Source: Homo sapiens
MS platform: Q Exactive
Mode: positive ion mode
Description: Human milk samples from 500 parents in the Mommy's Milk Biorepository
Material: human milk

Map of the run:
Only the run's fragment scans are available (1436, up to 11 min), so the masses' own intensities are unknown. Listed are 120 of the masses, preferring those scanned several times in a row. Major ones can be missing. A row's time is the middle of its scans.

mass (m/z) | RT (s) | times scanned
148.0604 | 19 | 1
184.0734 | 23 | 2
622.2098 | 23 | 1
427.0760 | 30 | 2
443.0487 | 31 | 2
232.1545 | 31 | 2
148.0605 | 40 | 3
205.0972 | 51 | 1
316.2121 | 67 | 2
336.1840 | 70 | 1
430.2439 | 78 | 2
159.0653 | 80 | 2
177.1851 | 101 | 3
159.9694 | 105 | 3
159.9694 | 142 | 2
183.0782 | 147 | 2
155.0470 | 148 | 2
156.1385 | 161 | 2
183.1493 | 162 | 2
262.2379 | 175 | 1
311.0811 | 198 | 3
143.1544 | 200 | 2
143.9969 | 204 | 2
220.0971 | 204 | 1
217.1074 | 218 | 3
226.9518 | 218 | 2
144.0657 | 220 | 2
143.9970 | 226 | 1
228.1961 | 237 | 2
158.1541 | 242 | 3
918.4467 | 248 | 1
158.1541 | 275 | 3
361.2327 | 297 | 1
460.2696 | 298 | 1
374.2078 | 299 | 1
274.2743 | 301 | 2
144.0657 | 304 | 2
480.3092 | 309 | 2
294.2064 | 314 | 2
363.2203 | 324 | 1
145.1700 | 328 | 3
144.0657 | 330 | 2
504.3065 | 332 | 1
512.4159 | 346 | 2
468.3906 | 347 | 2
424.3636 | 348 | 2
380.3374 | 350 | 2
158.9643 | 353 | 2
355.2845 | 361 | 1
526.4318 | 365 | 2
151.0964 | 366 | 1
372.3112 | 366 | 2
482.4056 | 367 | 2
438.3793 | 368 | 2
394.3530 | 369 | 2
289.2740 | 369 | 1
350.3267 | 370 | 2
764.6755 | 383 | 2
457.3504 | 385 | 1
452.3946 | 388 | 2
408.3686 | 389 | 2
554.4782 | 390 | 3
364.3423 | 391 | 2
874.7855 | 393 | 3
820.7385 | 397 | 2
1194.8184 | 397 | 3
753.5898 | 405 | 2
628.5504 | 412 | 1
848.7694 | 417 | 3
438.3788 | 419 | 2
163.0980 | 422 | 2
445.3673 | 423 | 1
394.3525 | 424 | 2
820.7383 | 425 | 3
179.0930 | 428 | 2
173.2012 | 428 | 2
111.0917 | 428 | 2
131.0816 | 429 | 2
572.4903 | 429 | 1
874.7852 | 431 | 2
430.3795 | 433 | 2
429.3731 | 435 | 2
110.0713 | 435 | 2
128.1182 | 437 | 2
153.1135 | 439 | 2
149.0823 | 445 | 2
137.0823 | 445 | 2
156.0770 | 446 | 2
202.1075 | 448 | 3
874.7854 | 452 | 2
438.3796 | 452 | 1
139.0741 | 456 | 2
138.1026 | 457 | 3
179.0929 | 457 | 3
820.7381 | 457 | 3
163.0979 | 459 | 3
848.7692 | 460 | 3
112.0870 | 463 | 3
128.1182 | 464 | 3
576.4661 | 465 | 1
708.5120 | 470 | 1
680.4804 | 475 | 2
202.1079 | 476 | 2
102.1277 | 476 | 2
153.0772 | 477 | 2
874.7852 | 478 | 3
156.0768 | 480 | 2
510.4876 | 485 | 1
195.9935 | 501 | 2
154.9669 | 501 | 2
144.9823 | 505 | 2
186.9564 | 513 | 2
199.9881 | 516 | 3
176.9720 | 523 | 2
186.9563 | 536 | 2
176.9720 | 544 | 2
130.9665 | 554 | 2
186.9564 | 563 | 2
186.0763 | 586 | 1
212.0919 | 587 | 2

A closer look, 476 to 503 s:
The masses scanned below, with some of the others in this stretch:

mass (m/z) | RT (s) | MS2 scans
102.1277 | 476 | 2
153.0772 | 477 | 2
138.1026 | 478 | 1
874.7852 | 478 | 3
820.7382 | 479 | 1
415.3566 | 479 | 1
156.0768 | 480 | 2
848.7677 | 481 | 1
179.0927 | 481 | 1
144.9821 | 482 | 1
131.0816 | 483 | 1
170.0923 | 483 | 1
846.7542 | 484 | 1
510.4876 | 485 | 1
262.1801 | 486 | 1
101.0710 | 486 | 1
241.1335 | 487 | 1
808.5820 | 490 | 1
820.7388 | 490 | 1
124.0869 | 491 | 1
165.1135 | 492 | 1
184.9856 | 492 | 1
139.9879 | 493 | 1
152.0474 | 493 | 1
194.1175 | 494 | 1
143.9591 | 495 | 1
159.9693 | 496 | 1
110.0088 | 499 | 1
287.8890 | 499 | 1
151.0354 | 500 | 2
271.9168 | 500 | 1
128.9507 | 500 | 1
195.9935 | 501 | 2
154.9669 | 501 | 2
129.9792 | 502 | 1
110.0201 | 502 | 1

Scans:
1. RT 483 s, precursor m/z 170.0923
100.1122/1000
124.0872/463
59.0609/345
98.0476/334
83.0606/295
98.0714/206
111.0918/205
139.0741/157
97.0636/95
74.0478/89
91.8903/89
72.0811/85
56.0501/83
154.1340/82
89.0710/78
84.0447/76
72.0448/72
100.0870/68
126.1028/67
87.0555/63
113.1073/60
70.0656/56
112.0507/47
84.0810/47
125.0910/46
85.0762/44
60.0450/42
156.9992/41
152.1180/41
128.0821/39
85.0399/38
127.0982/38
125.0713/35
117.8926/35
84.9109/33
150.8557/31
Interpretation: Ion C7H12N3O2+, likely [M+H]+ of C7H11N3O2; structure open.
Peak assignments: 56.0501 = C3H6N+; 59.0609 = C2H7N2+; 60.0450 = C2H6NO+; 70.0656 = C4H8N+; 72.0448 = C3H6NO+; 72.0811 = C4H10N+; 83.0606 = C4H7N2+; 84.0447 = C4H6NO+; 84.0810 = C5H10N+; 85.0762 = C4H9N2+; 87.0555 = C3H7N2O+; 89.0710 = C3H9N2O+; 98.0714 = C4H8N3+; 100.0870 = C4H10N3+; 111.0918 = C6H11N2+; 112.0507 = C4H6N3O+; 124.0872 = C6H10N3+; 126.1028 = C6H12N3+; 139.0741 = C6H9N3O+•

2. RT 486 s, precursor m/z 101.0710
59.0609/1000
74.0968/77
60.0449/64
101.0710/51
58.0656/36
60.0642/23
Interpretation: Ion C4H9N2O+, likely [M+H]+ of C4H8N2O; structure open. Class: Carboxylic acids and derivatives.
Structure candidates for C4H8N2O [M+H]+, most likely first: N-(1-aminoethylidene)acetamide, CC(=O)N=C(C)N (20%); N-(methyliminomethyl)acetamide, CN=CNC(C)=O (5%); other (75%)
Peak assignments: 59.0609 = C2H7N2+; 60.0449 = C2H6NO+; 101.0710 = precursor

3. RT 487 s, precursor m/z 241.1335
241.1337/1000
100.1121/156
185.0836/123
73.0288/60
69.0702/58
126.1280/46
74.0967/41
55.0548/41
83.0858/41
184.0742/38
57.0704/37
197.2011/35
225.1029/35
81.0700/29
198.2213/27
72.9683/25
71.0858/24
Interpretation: Best ion formula, uncertain: C15H17N2O+. This scan alone may not settle the call.

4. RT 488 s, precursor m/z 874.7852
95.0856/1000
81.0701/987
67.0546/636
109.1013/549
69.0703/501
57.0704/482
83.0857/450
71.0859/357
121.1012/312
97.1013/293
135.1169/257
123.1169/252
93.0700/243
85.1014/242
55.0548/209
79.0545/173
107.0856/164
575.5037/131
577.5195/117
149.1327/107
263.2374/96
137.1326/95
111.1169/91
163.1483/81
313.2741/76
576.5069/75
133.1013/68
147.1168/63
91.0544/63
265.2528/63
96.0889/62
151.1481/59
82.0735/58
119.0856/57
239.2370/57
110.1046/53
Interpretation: Best ion formula, uncertain: C55H104NO6+.
Peak assignments: 55.0548 = C4H7+; 57.0704 = C4H9+; 67.0546 = C5H7+; 69.0703 = C5H9+; 71.0859 = C5H11+; 79.0545 = C6H7+; 81.0701 = C6H9+; 83.0857 = C6H11+; 85.1014 = C6H13+; 91.0544 = C7H7+; 93.0700 = C7H9+; 95.0856 = C7H11+; 97.1013 = C7H13+; 107.0856 = C8H11+; 109.1013 = C8H13+; 111.1169 = C8H15+; 119.0856 = C9H11+; 121.1012 = C9H13+; 123.1169 = C9H15+; 133.1013 = C10H13+; 135.1169 = C10H15+; 137.1326 = C10H17+; 147.1168 = C11H15+; 149.1327 = C11H17+; 151.1481 = C11H19+; 163.1483 = C12H19+; 239.2370 = C16H31O+; 263.2374 = C18H31O+; 265.2528 = C18H33O+; 313.2741 = C19H37O3+; 575.5037 = C37H67O4+; 577.5195 = C37H69O4+

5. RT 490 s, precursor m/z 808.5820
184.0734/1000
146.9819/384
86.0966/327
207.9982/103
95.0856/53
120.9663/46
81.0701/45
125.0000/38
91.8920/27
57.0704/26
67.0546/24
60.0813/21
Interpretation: Best ion formula, uncertain: C44H84NNaO8P+.
Peak assignments: 81.0701 = C6H9+; 86.0966 = C5H12N+; 95.0856 = C7H11+; 146.9819 = C2H5NaO4P+; 207.9982 = C3H8NNaO6P+

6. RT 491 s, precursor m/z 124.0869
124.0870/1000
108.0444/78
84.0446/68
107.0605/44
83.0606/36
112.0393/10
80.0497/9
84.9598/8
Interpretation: Composition C6H10N3+; not identified further.

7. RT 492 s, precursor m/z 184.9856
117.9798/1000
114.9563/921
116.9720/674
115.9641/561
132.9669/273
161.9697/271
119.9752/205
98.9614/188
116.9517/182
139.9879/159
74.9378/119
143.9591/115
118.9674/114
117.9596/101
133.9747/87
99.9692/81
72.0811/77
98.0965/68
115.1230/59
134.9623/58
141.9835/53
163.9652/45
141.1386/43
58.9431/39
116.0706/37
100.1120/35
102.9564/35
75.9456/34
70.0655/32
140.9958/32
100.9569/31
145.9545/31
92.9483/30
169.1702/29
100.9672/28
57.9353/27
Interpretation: Likely inorganic or metal-containing ion. This scan alone may not settle the call.

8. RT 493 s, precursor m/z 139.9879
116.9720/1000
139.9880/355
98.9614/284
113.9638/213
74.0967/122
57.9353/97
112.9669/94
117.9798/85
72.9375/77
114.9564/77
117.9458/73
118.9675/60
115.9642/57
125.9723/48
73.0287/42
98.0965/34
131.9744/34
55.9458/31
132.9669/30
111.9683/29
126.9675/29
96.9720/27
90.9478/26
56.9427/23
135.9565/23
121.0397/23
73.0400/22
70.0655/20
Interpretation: Likely inorganic or metal-containing ion.

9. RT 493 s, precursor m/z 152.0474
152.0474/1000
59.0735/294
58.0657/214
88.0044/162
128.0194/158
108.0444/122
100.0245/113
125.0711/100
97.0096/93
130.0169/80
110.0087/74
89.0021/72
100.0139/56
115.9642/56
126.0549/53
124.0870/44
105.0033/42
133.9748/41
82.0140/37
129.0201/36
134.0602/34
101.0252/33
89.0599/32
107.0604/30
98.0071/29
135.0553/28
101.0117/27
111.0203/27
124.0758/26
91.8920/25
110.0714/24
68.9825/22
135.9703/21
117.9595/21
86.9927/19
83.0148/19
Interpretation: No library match. No formula scored well. Fragments with one fitting formula: 108.0444 C6H6NO+, 89.0599 C4H9O2+, 58.0657 C3H8N+.

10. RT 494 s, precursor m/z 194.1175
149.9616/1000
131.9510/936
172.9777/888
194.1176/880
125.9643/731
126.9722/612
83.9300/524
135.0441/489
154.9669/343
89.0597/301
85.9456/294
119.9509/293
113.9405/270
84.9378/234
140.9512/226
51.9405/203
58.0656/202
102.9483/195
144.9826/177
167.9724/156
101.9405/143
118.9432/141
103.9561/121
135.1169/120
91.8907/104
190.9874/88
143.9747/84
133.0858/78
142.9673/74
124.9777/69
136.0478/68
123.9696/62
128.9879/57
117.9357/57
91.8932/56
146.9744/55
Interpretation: Likely inorganic or metal-containing ion.

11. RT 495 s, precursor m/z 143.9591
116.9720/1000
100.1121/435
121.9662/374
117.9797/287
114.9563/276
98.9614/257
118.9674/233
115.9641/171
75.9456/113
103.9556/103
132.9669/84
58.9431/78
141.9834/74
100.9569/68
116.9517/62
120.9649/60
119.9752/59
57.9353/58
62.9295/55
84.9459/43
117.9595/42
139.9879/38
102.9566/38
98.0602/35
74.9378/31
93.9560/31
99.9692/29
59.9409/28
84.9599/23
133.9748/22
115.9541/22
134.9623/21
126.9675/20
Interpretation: Likely inorganic or metal-containing ion.

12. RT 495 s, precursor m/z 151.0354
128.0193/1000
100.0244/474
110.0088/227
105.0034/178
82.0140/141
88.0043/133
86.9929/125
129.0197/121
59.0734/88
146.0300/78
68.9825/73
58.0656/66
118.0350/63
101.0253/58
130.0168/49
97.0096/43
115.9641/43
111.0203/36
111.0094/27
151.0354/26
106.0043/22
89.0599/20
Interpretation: Probably not a sample metabolite as such: magnesium adduct ion, MgC5H7N2O2+.

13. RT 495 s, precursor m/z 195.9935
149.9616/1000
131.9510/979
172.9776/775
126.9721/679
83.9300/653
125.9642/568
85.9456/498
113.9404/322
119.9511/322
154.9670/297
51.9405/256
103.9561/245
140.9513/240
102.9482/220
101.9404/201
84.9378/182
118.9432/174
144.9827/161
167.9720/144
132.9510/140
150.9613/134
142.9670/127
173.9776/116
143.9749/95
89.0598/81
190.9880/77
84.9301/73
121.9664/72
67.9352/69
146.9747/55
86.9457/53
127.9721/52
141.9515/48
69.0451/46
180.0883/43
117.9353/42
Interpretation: Likely inorganic or metal-containing ion.

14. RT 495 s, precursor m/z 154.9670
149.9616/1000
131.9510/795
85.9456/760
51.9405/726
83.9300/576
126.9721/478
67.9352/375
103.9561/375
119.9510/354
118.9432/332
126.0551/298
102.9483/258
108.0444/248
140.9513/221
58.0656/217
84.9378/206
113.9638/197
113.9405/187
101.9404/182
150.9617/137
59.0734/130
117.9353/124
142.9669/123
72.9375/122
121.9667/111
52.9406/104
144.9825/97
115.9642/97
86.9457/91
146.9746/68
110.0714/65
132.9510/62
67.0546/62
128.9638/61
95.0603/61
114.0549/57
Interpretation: Likely inorganic or metal-containing ion.

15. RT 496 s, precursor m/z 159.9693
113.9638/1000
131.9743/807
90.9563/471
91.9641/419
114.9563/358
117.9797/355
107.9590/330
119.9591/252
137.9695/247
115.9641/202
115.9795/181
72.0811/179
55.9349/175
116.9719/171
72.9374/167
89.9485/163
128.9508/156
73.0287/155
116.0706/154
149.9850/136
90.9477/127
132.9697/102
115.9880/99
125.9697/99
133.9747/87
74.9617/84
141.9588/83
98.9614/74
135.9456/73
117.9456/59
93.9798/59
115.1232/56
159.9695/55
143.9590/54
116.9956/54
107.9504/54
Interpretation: Likely inorganic or metal-containing ion.

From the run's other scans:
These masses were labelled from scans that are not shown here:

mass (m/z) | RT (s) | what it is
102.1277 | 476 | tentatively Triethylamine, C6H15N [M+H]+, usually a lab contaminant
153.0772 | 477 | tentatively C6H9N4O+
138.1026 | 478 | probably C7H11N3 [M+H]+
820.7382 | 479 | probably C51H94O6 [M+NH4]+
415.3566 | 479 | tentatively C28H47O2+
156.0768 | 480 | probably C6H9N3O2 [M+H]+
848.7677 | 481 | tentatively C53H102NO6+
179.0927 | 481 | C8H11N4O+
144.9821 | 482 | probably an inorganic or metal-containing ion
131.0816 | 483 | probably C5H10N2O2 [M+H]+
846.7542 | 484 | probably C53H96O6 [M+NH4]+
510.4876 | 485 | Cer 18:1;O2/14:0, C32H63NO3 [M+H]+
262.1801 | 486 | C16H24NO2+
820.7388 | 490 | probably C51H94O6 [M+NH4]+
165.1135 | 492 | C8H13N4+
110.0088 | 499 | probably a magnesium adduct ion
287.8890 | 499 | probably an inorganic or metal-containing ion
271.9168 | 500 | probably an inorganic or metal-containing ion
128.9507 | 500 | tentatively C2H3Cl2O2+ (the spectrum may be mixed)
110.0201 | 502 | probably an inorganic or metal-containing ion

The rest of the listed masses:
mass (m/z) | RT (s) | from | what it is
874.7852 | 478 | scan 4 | tentatively C55H104NO6+
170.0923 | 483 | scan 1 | probably C7H11N3O2 [M+H]+
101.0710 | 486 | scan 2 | probably C4H8N2O [M+H]+
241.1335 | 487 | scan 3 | tentatively C15H17N2O+
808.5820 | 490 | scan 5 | tentatively C44H84NNaO8P+
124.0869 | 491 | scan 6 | probably C6H10N3+
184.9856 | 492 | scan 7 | probably an inorganic or metal-containing ion
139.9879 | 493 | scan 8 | probably an inorganic or metal-containing ion
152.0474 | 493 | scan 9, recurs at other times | no label (perhaps background, or a peak's tail)
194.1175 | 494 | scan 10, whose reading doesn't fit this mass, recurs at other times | no label (perhaps background, or a peak's tail)
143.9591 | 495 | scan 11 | probably an inorganic or metal-containing ion
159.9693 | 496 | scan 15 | probably an inorganic or metal-containing ion
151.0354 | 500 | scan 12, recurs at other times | probably a magnesium adduct ion (perhaps background, or a peak's tail)
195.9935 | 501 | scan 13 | probably an inorganic or metal-containing ion
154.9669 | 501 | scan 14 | probably an inorganic or metal-containing ion
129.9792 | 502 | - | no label